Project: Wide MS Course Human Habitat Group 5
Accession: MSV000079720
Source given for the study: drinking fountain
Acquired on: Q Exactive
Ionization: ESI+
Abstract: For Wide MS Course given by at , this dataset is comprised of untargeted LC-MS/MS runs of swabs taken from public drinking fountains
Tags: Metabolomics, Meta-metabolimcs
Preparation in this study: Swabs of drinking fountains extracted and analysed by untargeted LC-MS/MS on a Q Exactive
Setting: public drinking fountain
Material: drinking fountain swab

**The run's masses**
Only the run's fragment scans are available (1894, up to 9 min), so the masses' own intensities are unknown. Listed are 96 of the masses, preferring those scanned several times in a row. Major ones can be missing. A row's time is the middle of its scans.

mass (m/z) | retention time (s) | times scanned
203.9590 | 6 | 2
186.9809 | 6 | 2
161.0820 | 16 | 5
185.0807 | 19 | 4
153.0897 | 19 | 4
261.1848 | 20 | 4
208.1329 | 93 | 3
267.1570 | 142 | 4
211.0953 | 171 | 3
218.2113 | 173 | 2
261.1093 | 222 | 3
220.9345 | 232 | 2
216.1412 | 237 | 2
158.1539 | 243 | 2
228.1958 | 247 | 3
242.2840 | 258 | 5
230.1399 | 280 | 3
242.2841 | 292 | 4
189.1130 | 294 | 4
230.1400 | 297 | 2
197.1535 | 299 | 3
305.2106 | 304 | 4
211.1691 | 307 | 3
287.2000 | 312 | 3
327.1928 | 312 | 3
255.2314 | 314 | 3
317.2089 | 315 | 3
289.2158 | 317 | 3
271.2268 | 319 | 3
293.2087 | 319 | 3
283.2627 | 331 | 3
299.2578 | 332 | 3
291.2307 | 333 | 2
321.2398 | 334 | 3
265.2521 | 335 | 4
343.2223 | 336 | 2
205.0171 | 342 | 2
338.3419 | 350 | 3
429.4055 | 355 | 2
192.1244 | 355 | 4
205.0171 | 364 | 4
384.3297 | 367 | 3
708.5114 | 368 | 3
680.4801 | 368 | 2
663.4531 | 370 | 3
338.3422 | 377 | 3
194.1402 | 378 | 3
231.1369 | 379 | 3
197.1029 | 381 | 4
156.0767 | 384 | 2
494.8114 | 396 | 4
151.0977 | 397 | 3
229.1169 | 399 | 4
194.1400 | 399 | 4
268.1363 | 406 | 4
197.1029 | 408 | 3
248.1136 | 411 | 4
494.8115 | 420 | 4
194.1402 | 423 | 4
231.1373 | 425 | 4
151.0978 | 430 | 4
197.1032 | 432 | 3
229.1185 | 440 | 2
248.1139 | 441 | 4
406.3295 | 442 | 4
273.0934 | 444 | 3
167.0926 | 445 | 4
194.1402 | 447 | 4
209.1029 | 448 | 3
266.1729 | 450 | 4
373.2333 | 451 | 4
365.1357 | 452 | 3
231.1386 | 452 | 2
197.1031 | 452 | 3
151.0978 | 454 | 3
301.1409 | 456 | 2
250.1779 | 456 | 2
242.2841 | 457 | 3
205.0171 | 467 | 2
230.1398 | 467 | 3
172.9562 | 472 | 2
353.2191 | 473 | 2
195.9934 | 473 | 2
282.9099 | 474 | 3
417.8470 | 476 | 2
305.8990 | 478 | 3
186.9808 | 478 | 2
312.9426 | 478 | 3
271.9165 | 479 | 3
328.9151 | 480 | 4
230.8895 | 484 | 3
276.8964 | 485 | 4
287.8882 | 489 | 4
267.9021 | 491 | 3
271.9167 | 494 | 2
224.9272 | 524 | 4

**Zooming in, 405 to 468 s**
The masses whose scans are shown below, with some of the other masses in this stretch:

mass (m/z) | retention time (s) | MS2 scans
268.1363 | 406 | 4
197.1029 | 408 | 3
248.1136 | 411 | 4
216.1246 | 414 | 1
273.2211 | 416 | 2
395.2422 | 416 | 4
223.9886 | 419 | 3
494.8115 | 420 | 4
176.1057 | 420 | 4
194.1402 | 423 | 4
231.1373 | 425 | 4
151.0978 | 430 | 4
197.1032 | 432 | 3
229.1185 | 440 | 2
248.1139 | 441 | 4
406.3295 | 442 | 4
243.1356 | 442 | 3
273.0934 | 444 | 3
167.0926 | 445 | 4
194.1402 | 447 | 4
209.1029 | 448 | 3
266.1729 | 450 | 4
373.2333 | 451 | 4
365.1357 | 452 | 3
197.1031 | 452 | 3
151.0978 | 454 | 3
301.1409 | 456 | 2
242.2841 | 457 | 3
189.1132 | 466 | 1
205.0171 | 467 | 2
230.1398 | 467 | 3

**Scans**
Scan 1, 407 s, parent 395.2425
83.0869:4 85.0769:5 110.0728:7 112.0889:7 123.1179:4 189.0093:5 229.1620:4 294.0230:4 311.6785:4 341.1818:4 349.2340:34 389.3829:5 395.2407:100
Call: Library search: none. No formula scored well. Low-mass fragments fit 123.1179 C9H15+, 85.0769 C4H9N2+.

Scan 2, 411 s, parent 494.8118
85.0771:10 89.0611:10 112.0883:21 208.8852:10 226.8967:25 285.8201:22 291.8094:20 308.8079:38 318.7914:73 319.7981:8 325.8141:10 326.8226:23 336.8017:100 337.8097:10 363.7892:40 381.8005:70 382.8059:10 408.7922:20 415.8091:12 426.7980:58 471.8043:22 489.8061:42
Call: Likely inorganic or metal-containing ion. Estimated probability 0.80.

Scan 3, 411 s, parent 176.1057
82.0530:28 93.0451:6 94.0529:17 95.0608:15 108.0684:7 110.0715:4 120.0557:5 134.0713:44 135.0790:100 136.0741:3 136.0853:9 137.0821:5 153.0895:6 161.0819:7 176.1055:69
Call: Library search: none. No formula scored well. Low-mass fragments fit 134.0713 C7H8N3+.

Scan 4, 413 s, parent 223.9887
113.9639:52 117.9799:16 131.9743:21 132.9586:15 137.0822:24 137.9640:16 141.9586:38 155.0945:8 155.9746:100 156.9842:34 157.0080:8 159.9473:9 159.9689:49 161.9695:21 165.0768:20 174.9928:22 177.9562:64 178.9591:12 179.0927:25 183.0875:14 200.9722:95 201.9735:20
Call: Likely inorganic or metal-containing ion. Estimated probability 0.80.

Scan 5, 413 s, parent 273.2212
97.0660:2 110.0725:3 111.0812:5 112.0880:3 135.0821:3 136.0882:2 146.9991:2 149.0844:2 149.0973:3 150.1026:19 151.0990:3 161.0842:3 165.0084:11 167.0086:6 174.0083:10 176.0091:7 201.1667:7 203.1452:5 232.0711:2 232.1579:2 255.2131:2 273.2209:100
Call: Best ion formula, uncertain: C19H29O+. The call may need more than this one scan.

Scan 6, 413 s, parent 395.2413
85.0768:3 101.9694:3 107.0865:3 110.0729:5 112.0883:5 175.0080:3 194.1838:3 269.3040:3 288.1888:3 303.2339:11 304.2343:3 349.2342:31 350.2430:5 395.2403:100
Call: Best ion formula, uncertain: C20H36NaO6+. A better scan would help confirm this.

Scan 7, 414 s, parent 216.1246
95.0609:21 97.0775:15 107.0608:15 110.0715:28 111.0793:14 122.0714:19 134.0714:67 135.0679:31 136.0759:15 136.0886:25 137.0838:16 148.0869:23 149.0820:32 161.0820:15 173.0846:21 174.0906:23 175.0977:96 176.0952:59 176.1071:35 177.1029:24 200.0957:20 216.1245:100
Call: Best ion formula, uncertain: C11H14N5+. The call may need more than this one scan. Estimated probability 0.76.
Peak formulas, by exact mass: 216.1245: precursor | 176.1071: C9H12N4+• | 175.0977: C9H11N4+ (loss of C2H3N) | 174.0906: C9H10N4+• | 161.0820: C8H9N4+ (loss of C3H5N) | 149.0820: C7H9N4+ (loss of C4H5N) | 148.0869: C8H10N3+ (loss of C3H4N2) | 135.0679: C6H7N4+ (loss of C5H7N) | 134.0714: C7H8N3+ (loss of C4H6N2) | 122.0714: C6H8N3+ (loss of C5H6N2) | 110.0715: C5H8N3+ (loss of C6H6N2) | 107.0608: C6H7N2+ (loss of C5H7N3) | 95.0609: C5H7N2+ (loss of C6H7N3)

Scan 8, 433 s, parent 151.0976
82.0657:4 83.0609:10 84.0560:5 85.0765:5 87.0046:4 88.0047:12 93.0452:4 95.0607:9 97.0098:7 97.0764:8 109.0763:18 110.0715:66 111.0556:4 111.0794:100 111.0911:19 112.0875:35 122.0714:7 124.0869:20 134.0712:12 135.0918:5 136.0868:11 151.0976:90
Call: The ion is C7H11N4+. Possibly formed in the source. Estimated probability 0.99.
Peak formulas, by exact mass: 151.0976: precursor | 134.0712: C7H8N3+ (loss of NH3) | 124.0869: C6H10N3+ (loss of HCN) | 122.0714: C6H8N3+ (loss of CH3N) | 112.0875: C5H10N3+ (loss of C2HN) | 111.0911: C6H11N2+ (loss of CN2) | 110.0715: C5H8N3+ (loss of C2H3N) | 109.0763: C6H9N2+ (loss of CH2N2) | 97.0764: C5H9N2+ (loss of C2H2N2) | 95.0607: C5H7N2+ (loss of C2H4N2) | 85.0765: C4H9N2+ (loss of C3H2N2) | 84.0560: C3H6N3+ (loss of C4H5N) | 83.0609: C4H7N2+ (loss of C3H4N2)

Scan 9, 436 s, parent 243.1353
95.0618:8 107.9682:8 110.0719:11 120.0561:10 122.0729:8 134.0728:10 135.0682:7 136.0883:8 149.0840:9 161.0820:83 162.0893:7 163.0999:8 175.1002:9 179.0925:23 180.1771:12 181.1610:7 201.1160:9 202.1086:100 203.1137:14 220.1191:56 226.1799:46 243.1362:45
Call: The ion is C12H15N6+. This ion alone may not settle the call. Estimated probability 0.97.
Peak formulas, by exact mass: 243.1362: precursor | 202.1086: C10H12N5+ (loss of C2H3N) | 161.0820: C8H9N4+ (loss of C4H6N2) | 136.0883: C7H10N3+ (loss of C5H5N3) | 120.0561: C6H6N3+ (loss of C6H9N3) | 110.0719: C5H8N3+ (loss of C7H7N3)

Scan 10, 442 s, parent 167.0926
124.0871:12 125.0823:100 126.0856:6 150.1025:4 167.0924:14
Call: The ion is C7H11N4O+. Estimated probability 0.98. Class: Organonitrogen compounds.
Peak formulas, by exact mass: 167.0924: precursor | 125.0823: C5H9N4+ (loss of C2H2O) | 124.0871: C6H10N3+ (loss of HNCO)

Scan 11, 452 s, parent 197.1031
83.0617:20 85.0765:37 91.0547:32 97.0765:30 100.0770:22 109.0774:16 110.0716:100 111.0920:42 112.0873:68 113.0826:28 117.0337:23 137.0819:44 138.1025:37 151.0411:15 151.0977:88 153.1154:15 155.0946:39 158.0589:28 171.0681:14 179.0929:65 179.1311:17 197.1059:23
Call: Likely formula C8H12N4O2 ([M+H]+, ion C8H13N4O2+). Estimated probability 0.83.
Peak formulas, by exact mass: 197.1059: precursor | 179.0929: C8H11N4O+ (loss of H2O) | 151.0977: C7H11N4+ (loss of CH2O2) | 138.1025: C7H12N3+ (loss of CHNO2) | 137.0819: C6H9N4+ (loss of C2H4O2) | 113.0826: C4H9N4+ (loss of C4H4O2) | 112.0873: C5H10N3+ (loss of C3H3NO2) | 111.0920: C6H11N2+ (loss of C2H2N2O2) | 110.0716: C5H8N3+ (loss of C3H5NO2) | 97.0765: C5H9N2+ (loss of C3H4N2O2) | 85.0765: C4H9N2+ (loss of C4H4N2O2)
Possible structures for C8H12N4O2 [M+H]+ (probability): 2-acetamido-3-(1H-imidazol-5-yl)propanamide, CC(=O)NC(Cc1cnc[nH]1)C(N)=O: 9% | N-acetyl-2-amino-3-(1H-imidazol-5-yl)propanamide, CC(=O)NC(=O)C(N)Cc1cnc[nH]1: 6% | CC(=N)NC(Cc1cnc[nH]1)C(=O)O (in silico): 3% | other: 82%

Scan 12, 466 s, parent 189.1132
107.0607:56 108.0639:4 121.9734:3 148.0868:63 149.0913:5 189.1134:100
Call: The ion is C10H13N4+. Estimated probability 1.00.
Peak formulas, by exact mass: 189.1134: precursor | 148.0868: C8H10N3+ (loss of C2H3N) | 107.0607: C6H7N2+ (loss of C4H6N2)

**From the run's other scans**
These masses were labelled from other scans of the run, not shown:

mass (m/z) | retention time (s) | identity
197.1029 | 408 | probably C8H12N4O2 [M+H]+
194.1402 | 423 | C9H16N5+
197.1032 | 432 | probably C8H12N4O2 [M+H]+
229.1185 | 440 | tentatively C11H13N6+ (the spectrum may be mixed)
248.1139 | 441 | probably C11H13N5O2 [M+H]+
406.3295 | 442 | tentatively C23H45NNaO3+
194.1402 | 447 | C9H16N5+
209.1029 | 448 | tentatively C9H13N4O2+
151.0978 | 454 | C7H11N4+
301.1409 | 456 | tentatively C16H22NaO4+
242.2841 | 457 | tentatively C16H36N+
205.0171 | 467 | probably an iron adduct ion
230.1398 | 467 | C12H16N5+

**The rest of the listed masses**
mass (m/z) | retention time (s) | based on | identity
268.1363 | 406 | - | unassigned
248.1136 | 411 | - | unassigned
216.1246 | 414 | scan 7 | tentatively C11H14N5+
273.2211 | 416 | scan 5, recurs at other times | tentatively C19H29O+ (perhaps background, or a peak's tail)
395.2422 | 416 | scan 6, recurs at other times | tentatively C20H36NaO6+ (perhaps background, or a peak's tail)
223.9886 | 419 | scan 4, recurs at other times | probably an inorganic or metal-containing ion (perhaps background, or a peak's tail)
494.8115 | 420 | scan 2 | probably an inorganic or metal-containing ion
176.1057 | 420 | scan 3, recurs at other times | unassigned (perhaps background, or a peak's tail)
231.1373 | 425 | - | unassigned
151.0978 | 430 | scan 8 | C7H11N4+
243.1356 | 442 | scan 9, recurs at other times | probably C12H15N6+ (perhaps background, or a peak's tail)
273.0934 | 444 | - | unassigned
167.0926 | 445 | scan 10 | C7H11N4O+
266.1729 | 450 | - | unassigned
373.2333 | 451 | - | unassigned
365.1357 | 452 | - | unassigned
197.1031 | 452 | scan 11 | probably C8H12N4O2 [M+H]+
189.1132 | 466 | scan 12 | C10H13N4+